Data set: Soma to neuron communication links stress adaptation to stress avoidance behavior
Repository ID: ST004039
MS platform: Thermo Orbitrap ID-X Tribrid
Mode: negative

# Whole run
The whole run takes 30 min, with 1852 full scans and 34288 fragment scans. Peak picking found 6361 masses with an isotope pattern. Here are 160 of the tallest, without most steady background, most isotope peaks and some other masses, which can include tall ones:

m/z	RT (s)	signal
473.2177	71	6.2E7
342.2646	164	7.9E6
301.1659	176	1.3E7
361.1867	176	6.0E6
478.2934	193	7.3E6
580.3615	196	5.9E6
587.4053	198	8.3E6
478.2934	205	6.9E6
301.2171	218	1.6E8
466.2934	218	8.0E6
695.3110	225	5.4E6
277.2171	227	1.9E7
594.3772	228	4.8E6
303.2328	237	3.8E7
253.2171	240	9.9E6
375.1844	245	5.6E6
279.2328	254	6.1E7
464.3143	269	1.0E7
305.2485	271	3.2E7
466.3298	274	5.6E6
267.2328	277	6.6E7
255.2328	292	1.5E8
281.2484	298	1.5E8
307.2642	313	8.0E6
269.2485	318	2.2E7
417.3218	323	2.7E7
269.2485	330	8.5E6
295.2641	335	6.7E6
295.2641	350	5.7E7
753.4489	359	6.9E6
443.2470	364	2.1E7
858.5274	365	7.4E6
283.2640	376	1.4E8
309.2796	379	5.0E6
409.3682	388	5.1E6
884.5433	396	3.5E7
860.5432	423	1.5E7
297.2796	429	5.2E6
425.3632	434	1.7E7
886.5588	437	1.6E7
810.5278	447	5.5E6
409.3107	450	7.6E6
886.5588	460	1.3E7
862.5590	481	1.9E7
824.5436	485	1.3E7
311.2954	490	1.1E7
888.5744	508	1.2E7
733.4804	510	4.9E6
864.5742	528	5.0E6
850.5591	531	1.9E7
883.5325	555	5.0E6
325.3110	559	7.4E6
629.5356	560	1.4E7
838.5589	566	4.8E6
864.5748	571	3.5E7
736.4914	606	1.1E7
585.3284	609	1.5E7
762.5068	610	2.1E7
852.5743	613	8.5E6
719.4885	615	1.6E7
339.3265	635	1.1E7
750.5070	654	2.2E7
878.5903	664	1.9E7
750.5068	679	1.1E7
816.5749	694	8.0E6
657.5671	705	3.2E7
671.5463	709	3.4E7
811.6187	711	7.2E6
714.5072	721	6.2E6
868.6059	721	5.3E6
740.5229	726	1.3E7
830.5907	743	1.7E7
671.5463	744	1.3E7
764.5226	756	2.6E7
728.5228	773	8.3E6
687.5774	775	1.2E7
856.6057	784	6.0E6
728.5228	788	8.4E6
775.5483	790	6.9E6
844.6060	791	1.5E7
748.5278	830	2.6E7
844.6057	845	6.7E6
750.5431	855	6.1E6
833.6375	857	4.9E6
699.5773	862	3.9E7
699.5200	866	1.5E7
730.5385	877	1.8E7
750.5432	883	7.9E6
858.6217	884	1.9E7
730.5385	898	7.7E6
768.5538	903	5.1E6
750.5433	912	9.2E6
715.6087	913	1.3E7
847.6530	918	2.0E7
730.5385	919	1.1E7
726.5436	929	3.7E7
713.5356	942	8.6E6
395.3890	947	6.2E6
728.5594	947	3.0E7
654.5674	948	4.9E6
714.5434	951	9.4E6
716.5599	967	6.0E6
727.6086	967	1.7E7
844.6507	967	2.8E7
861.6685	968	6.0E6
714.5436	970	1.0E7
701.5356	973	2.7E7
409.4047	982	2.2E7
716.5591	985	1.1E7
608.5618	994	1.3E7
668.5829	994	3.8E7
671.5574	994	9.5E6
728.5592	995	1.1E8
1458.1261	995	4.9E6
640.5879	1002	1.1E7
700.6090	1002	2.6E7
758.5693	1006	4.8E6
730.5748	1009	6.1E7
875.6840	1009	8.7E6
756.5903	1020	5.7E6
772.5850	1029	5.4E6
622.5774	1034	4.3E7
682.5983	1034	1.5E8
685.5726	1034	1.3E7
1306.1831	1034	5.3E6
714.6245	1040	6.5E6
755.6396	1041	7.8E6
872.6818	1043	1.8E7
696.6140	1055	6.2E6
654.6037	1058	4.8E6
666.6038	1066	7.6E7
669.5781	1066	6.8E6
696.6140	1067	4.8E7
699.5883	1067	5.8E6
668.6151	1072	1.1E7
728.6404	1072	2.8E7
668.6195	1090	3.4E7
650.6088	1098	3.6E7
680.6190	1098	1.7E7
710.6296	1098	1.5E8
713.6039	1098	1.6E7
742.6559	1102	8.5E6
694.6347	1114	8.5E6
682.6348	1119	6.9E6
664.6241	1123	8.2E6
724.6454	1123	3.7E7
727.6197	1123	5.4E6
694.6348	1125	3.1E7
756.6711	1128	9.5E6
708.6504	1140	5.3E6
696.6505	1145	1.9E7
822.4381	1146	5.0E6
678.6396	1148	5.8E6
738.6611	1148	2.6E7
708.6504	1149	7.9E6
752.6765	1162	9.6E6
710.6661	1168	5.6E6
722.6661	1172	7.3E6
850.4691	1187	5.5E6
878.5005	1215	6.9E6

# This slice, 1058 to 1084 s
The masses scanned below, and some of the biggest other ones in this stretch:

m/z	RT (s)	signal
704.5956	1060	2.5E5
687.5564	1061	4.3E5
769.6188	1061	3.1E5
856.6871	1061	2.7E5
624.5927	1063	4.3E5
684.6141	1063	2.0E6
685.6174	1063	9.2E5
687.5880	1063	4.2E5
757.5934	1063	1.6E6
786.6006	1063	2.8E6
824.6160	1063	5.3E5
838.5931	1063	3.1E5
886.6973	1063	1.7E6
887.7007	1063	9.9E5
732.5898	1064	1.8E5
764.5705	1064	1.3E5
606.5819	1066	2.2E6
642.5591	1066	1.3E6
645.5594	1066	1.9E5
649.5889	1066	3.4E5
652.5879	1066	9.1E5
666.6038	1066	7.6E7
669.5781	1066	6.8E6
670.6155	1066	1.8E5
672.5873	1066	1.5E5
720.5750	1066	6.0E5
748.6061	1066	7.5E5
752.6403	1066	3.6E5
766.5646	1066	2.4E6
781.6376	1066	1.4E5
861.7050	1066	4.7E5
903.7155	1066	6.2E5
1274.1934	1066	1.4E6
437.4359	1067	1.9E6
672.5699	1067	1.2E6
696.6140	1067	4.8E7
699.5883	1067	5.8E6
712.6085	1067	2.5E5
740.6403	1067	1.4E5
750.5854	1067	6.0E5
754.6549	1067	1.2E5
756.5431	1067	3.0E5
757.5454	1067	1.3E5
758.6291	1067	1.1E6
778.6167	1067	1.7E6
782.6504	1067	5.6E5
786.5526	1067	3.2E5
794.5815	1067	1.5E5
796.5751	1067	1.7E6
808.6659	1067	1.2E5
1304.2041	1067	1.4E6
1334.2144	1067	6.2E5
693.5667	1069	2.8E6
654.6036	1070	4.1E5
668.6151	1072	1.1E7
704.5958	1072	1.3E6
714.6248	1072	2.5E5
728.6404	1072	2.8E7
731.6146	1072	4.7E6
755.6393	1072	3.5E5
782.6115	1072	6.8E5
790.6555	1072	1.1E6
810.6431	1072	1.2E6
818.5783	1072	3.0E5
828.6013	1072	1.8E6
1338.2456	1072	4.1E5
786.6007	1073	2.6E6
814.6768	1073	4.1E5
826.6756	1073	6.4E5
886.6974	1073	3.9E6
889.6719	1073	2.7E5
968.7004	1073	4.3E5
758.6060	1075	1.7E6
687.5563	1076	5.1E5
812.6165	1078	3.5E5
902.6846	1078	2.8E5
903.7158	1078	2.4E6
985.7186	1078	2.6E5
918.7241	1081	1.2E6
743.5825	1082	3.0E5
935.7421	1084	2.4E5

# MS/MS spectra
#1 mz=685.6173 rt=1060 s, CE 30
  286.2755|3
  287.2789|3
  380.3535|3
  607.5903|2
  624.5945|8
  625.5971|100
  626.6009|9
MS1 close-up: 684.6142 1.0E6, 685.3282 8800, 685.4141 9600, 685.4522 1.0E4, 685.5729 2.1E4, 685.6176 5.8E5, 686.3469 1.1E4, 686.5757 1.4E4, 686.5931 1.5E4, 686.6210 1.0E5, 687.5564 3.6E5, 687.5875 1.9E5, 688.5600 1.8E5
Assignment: Best ion formula, uncertain: C41H82NO6-. What was isolated is the M+1 isotope of that ion.

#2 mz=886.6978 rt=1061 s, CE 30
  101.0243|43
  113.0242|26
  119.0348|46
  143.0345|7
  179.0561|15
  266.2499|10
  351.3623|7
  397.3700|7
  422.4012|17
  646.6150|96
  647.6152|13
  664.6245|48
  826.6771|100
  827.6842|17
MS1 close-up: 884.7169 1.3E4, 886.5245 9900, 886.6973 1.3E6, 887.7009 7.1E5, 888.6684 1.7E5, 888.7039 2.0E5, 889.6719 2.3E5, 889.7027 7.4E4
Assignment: Ion C50H96NO11-, likely [M+CH3COO]- of C48H93NO9; structure open.
Peak formulas, by exact mass: 826.6771 C48H92NO9- loss of C2H4O2; 664.6245 C42H82NO4-; 646.6150 C42H80NO3-; 422.4012 C27H52NO2-; 351.3623 C24H47O-; 179.0561 C6H11O6-; 143.0345 C6H7O4-; 119.0348 C4H7O4-; 113.0242 C5H5O3-; 101.0243 C4H5O3-

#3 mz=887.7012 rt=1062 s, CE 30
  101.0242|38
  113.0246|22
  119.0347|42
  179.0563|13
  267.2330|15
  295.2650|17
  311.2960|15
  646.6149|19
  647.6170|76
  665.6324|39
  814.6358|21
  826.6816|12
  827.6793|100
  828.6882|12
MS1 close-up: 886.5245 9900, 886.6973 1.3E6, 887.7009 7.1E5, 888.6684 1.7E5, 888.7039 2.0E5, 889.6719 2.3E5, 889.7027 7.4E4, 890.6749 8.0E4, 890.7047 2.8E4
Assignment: Composition C50H96NO11-; not identified further. What was isolated is the M+1 isotope of that ion.

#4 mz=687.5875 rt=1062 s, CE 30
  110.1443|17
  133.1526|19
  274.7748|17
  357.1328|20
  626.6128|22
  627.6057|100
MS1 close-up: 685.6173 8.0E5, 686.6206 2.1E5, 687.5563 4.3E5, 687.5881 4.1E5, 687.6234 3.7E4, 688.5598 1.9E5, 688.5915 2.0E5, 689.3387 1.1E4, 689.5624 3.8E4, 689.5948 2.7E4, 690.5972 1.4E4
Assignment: Tentative formulas, best first: C39H79N2O7- 0.09. The spectrum may be mixed.

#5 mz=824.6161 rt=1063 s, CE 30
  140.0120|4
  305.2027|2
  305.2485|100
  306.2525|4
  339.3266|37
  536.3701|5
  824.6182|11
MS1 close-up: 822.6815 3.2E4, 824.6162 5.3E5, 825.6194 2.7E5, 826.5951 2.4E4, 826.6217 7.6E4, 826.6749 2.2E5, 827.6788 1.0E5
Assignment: Level 3: PE 20:3_22:0 | C47H88NO8P | [M-H]-.
Peak formulas, by exact mass: 824.6182 C47H87NO8P- (precursor); 339.3266 C22H43O2-; 305.2485 C20H33O2-

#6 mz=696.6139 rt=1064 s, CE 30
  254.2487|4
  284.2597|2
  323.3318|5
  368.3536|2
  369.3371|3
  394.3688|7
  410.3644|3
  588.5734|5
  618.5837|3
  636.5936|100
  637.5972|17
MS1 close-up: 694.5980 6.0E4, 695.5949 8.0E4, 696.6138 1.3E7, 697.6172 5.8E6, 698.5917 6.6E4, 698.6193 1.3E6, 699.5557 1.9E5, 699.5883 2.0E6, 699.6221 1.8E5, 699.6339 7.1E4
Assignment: Composition C42H82NO6-; not identified further.
Peak formulas, by exact mass: 636.5936 C40H78NO4- loss of C2H4O2; 588.5734 C39H74NO2- loss of C3H8O4; 394.3688 C25H48NO2-; 323.3318 C22H43O-; 254.2487 C16H32NO-

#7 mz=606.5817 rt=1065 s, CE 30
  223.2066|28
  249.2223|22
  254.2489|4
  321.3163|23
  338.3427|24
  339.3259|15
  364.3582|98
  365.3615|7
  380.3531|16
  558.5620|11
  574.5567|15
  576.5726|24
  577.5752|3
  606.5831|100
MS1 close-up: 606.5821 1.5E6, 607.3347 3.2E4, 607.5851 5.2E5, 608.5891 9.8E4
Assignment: Composition C39H76NO3-; not identified further. Class: Sphingolipids.
Peak formulas, by exact mass: 606.5831 C39H76NO3- (precursor); 576.5726 C38H74NO2- loss of CH2O; 574.5567 C38H72NO2- loss of CH4O; 558.5620 C38H72NO- loss of CH4O2; 380.3531 C24H46NO2-; 364.3582 C24H46NO-; 339.3259 C22H43O2-; 338.3427 C22H44NO-; 321.3163 C22H41O-; 254.2489 C16H32NO-; 249.2223 C17H29O-; 223.2066 C15H27O-

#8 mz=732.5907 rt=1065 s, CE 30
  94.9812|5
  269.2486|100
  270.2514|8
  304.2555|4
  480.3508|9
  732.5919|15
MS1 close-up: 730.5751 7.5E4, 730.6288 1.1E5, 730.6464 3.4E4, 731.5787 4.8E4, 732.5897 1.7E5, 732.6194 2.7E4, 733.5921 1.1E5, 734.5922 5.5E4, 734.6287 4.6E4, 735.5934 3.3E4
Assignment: Ion C41H83NO7P-, likely [M-H]- of C41H84NO7P; structure open.
Peak formulas, by exact mass: 732.5919 C41H83NO7P- (precursor); 269.2486 C17H33O2-

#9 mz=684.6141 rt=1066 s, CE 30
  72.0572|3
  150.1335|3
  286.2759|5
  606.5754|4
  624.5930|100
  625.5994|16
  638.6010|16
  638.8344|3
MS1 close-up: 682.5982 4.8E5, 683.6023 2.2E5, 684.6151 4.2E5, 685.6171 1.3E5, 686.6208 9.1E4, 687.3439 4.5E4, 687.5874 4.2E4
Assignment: A weak lead: Cer 39:0;O3, C39H79NO4, [M+CH3COO]-.
Peak formulas, by exact mass: 624.5930 C39H78NO4- loss of C2H4O2; 286.2759 C17H36NO2-

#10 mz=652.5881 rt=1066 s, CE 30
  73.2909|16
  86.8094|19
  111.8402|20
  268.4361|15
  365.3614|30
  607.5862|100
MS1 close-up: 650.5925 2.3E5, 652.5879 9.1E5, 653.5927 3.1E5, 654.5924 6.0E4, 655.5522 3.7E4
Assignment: Comes out with scan 7, and the two masses fit one molecule, C39H77NO3, as [M-H]- there and [M+HCOO]- here. So this ion is probably C40H78NO5-.

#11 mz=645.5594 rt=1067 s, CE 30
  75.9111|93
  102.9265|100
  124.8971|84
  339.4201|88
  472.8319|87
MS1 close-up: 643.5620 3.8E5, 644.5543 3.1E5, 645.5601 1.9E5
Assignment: Likely inorganic or metal-containing ion.

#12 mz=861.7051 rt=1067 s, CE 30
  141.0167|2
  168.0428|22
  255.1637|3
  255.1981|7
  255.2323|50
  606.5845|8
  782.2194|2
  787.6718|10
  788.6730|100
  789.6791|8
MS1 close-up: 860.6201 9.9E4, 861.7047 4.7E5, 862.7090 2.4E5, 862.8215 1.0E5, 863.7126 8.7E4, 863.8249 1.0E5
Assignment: Composition C48H98N2O8P-; not identified further.

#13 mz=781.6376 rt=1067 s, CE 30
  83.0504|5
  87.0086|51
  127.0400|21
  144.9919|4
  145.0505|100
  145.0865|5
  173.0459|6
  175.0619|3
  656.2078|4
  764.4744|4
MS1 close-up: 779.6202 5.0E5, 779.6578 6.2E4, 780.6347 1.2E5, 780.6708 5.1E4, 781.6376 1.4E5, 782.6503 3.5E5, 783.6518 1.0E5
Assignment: Unassigned.

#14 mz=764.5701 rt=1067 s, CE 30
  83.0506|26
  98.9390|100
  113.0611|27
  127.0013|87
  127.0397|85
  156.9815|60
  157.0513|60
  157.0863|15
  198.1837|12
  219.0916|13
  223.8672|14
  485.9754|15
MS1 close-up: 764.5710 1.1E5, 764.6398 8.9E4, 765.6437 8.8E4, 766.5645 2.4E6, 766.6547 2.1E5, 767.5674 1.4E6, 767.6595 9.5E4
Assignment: Unassigned.

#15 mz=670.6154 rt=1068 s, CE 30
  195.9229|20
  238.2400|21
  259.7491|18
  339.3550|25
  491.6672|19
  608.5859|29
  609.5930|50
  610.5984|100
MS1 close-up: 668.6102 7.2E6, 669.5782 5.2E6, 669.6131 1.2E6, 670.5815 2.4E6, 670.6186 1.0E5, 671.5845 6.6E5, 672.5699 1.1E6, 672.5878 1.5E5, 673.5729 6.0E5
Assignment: Likely inorganic or metal-containing ion. The spectrum may be mixed.

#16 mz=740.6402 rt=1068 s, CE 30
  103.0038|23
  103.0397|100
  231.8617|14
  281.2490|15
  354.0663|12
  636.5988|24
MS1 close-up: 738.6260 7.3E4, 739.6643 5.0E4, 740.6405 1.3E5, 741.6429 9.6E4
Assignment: Tentative formulas, best first: C44H86NO7- 0.89. Top candidate: [M+CH3COO]- of C42H83NO5. If C44H86NO7-: assigned product ions: 281.2490 C18H33O2-, 103.0397 C4H7O3-, 103.0038 C3H3O4-.

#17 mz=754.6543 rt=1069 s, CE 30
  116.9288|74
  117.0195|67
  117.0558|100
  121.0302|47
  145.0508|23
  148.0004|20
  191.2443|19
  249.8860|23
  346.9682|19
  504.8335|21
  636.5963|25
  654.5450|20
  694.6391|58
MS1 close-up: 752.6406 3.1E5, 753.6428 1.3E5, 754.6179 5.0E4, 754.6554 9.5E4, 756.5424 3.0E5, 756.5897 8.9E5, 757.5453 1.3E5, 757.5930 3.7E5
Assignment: Unknown.

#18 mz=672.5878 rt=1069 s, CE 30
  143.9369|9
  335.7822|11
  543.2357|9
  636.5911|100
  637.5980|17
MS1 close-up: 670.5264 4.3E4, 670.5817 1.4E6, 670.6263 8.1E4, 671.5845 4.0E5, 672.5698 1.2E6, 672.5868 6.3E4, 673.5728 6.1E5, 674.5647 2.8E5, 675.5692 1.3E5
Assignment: Likely inorganic or metal-containing ion. The spectrum may be mixed.

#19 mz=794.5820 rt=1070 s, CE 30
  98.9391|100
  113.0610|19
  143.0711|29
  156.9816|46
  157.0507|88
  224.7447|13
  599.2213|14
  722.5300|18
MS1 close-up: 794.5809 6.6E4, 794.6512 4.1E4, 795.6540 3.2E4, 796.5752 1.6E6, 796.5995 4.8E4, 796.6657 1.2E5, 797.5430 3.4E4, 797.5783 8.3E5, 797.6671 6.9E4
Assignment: Best ion formula, uncertain: C43H86ClNO7P-. This ion alone may not settle the call.

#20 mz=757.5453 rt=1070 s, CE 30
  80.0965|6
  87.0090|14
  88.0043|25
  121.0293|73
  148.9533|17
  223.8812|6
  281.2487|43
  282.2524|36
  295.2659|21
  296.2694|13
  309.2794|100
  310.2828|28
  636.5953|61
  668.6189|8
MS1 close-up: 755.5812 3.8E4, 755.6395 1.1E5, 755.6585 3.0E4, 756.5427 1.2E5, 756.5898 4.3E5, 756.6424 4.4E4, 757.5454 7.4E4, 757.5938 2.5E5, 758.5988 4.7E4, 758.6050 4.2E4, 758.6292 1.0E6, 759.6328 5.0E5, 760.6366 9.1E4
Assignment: Unassigned. The spectrum may be mixed.

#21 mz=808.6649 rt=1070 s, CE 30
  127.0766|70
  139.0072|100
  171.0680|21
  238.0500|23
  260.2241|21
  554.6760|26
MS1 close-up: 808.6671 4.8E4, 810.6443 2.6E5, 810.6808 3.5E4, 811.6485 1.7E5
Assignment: No annotation.

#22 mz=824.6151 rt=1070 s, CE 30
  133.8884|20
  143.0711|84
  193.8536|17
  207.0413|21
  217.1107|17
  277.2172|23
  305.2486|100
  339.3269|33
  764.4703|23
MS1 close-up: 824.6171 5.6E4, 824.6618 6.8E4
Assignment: Composition C47H87NO8P-; not identified further. Class: Glycerophospholipids.
Peak formulas, by exact mass: 339.3269 C22H43O2-; 305.2486 C20H33O2-; 277.2172 C18H29O2-; 217.1107 C13H15NO2-•; 143.0711 C7H11O3-

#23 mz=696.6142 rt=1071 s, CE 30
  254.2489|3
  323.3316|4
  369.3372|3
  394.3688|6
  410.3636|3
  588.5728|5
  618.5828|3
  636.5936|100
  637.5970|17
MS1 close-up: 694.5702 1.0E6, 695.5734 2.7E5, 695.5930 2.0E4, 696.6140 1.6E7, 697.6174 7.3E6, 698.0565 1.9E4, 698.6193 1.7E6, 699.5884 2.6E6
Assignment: Composition C42H82NO6-; not identified further.
Peak formulas, by exact mass: 636.5936 C40H78NO4- loss of C2H4O2; 588.5728 C39H74NO2- loss of C3H8O4; 394.3688 C25H48NO2-

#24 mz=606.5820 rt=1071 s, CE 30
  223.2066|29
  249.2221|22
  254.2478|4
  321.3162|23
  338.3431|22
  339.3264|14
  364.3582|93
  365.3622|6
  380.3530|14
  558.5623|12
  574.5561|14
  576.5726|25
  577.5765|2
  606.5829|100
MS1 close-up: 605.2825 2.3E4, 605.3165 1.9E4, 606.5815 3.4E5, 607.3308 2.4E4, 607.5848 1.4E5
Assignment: Composition C39H76NO3-; not identified further. Class: Sphingolipids.
Peak formulas, by exact mass: 606.5829 C39H76NO3- (precursor); 576.5726 C38H74NO2- loss of CH2O; 574.5561 C38H72NO2- loss of CH4O; 558.5623 C38H72NO- loss of CH4O2; 380.3530 C24H46NO2-; 364.3582 C24H46NO-; 339.3264 C22H43O2-; 338.3431 C22H44NO-; 321.3162 C22H41O-; 249.2221 C17H29O-; 223.2066 C15H27O-

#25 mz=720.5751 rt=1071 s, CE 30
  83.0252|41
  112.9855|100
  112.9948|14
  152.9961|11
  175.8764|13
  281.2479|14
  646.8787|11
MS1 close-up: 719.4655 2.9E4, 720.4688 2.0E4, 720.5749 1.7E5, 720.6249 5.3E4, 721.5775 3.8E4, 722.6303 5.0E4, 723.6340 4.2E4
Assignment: Elutes with scan 7, and together they fit one molecule, C39H77NO3, as [M-H]- there and [M+CF3COO]- here. That would make the ion C41H77F3NO5-.
Peak formulas, by exact mass: 281.2479 C18H33O2-; 112.9855 C2F3O2-

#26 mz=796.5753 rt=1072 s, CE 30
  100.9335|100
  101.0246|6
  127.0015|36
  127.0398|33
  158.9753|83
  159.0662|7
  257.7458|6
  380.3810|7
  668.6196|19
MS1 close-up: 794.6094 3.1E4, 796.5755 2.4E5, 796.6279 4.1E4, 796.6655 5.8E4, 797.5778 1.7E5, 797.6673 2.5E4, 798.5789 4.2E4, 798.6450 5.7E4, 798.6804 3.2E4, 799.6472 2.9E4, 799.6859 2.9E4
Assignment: Unknown.

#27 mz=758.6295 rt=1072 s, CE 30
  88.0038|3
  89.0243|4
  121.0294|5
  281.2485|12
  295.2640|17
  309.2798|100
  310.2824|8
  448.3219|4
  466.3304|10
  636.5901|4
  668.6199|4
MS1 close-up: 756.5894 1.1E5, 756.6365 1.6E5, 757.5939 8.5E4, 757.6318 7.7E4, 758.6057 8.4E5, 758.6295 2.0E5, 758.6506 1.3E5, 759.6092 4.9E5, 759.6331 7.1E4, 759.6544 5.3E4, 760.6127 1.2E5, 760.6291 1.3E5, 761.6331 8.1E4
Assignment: Tentative formulas, best first: C47H84NO6- 0.85. If C47H84NO6-: fragments: 309.2798 C20H37O2-, 295.2640 C19H35O2-, 281.2485 C18H33O2-, 121.0294 C7H5O2-, 89.0243 C3H5O3-. The spectrum may be mixed.

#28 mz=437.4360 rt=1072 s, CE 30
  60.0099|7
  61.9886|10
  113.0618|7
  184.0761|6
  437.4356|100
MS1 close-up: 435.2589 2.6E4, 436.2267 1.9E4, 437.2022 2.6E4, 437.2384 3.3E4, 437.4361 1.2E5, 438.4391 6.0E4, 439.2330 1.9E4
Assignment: Best ion formula, uncertain: C29H57O2-. A better scan would help confirm this.

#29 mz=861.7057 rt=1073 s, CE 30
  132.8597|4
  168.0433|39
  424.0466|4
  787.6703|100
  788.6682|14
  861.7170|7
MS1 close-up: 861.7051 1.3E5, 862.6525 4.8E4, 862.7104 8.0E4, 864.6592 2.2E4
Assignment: [M+CH3COO]- of SM 41:0;O2, C46H95N2O6P.
Peak formulas, by exact mass: 787.6703 C45H92N2O6P- loss of C3H6O2; 168.0433 C4H11NO4P-

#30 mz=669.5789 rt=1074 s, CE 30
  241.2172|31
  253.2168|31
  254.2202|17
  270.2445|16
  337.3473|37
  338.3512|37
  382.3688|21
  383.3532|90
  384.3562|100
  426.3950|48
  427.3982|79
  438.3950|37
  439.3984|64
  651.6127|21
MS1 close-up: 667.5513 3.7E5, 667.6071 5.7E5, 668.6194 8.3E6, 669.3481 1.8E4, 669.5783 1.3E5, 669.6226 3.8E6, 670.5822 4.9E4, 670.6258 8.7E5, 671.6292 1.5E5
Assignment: Appears at about the same time as scan 7, and together they fit one molecule, C39H77NO3, as [M-H]- there and [M+NO3]- here. Going by this scan only: No annotation. The spectrum may be mixed.

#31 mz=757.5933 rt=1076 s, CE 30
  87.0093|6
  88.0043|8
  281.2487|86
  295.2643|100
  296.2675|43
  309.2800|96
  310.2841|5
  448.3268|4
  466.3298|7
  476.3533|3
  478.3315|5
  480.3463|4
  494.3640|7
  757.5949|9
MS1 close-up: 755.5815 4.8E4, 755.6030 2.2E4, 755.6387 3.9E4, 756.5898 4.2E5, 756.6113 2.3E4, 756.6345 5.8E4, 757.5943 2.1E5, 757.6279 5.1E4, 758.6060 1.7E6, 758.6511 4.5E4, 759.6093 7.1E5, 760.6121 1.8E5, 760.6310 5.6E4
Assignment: [M-H]- of PE O-38:2, C43H84NO7P. What was isolated is the M+1 isotope of that ion.

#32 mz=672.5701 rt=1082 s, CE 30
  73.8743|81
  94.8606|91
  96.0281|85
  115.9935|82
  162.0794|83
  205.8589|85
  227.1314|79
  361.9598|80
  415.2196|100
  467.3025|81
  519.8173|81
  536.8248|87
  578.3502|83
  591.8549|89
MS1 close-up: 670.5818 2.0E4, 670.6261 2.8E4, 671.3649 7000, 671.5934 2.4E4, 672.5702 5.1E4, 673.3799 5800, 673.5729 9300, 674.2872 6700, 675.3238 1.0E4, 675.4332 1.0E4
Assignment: Composition C40H79ClNO4-; not identified further. This ion alone may not settle the call. Much of the strong signal is not assigned to this ion.

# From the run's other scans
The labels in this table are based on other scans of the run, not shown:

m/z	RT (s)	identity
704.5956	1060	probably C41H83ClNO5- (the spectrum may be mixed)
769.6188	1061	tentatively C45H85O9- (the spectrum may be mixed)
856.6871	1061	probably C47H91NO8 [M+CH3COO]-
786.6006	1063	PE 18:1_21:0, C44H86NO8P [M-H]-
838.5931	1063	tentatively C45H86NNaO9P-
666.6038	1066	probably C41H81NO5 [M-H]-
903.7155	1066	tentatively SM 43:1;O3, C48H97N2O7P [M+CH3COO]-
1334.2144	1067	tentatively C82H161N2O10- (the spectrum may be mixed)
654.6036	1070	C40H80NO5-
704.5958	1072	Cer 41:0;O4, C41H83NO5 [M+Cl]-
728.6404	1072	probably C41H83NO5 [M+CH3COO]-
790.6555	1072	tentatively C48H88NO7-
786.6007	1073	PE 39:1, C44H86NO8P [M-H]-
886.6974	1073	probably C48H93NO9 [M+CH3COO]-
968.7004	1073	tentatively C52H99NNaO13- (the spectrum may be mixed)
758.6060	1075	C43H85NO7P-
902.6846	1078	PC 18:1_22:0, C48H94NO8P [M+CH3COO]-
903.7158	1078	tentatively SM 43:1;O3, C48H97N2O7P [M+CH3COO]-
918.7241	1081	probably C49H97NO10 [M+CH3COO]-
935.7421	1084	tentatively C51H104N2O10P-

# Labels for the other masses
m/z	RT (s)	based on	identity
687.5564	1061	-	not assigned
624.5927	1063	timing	probably [M-H]- of the molecule that gives 684.6141 (tentatively Cer 39:0;O3)
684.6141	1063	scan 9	tentatively Cer 39:0;O3, C39H79NO4 [M+CH3COO]-
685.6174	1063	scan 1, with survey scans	probably an isotope peak of 684.6141
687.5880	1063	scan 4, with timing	probably [M+NO3]- of the molecule that gives 684.6141 (tentatively Cer 39:0;O3)
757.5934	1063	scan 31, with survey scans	probably an isotope peak of 756.5900
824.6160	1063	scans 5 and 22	PE 20:3_22:0, C47H88NO8P [M-H]-
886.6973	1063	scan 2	probably C48H93NO9 [M+CH3COO]-
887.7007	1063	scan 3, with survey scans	probably an isotope peak of 886.6973
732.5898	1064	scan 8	probably C41H84NO7P [M-H]-
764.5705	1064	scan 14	not assigned
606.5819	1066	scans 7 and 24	C39H76NO3-, which with 652.5879, 642.5591, 669.5781 and 720.5750 fits [M-H]- of C39H77NO3
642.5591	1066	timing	probably [M+Cl]- of the molecule that gives 606.5819 (C39H77NO3)
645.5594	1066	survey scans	probably an isotope peak of 642.5591
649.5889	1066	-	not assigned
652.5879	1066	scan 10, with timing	probably [M+HCOO]- of the molecule that gives 606.5819 (C39H77NO3)
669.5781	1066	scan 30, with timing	probably [M+NO3]- of the molecule that gives 606.5819 (C39H77NO3)
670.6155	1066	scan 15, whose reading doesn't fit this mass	not assigned
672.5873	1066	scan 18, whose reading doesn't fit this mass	not assigned
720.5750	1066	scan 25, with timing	probably [M+CF3COO]- of the molecule that gives 606.5819 (C39H77NO3)
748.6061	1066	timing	probably [M-H+CH3COONa]- of the molecule that gives 666.6038 (C41H81NO5)
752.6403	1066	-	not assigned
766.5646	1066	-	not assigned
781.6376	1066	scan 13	not assigned
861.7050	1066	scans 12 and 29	SM 41:0;O2, C46H95N2O6P [M+CH3COO]-
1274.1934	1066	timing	probably [2M-H]- of the molecule that gives 696.6140 (C40H79NO4)
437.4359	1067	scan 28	tentatively C29H57O2-
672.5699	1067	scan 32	probably C40H79ClNO4- (the spectrum may be mixed)
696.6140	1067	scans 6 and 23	C42H82NO6-, which with 699.5883, 750.5854 and 1274.1934 fits [M+CH3COO]- of C40H79NO4
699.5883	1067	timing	probably [M+NO3]- of the molecule that gives 696.6140 (C40H79NO4)
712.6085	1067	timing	probably [M+HCOO]- of the molecule that gives 666.6038 (C41H81NO5)
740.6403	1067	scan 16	not assigned
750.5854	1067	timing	probably [M+CF3COO]- of the molecule that gives 696.6140 (C40H79NO4)
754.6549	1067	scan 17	not assigned
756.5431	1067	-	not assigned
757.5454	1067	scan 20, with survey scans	probably an isotope peak of 756.5431
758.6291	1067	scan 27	not assigned
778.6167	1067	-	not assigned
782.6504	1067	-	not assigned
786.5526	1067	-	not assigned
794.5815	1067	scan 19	tentatively C43H86ClNO7P-
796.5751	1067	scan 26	not assigned
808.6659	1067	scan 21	not assigned
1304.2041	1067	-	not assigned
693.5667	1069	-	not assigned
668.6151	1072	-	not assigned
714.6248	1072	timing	probably [M+HCOO]- of the molecule that gives 704.5958 (Cer 41:0;O4)
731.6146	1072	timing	probably [M+NO3]- of the molecule that gives 704.5958 (Cer 41:0;O4)
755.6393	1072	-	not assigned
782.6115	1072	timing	probably [M+CF3COO]- of the molecule that gives 704.5958 (Cer 41:0;O4)
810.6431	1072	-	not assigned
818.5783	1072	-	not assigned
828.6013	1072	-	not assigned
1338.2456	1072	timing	probably [2M-H]- of the molecule that gives 704.5958 (Cer 41:0;O4)
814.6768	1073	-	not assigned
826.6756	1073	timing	probably [M-H]- of the molecule that gives 886.6974 (C48H93NO9)
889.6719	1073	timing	probably [M+NO3]- of the molecule that gives 886.6974 (C48H93NO9)
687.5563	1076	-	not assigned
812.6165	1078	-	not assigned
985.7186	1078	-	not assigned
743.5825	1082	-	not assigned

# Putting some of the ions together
- At 1063 s, 3 masses probably come from one molecule, tentatively Cer 39:0;O3 (C39H79NO4): 684.6141 [M+CH3COO]-, 624.5927 [M-H]- and 687.5880 [M+NO3]-.
- At 1066 s, 3 masses probably come from one molecule, C41H81NO5: 666.6038 [M-H]-, 712.6085 [M+HCOO]- and 748.6061 [M-H+CH3COONa]-.
- At 1066 s, 5 masses probably come from one molecule, C39H77NO3: 606.5819 [M-H]-, 652.5879 [M+HCOO]-, 642.5591 [M+Cl]-, 669.5781 [M+NO3]- and 720.5750 [M+CF3COO]-.
- At 1067 s, 4 masses probably come from one molecule, C40H79NO4: 696.6140 [M+CH3COO]-, 699.5883 [M+NO3]-, 750.5854 [M+CF3COO]- and 1274.1934 [2M-H]-.
- At 1072 s, 5 masses probably come from one molecule, Cer 41:0;O4 (C41H83NO5): 704.5958 [M+Cl]-, 714.6248 [M+HCOO]-, 731.6146 [M+NO3]-, 782.6115 [M+CF3COO]- and 1338.2456 [2M-H]-.
- At 1073 s, 3 masses probably come from one molecule, C48H93NO9: 886.6974 [M+CH3COO]-, 826.6756 [M-H]- and 889.6719 [M+NO3]-.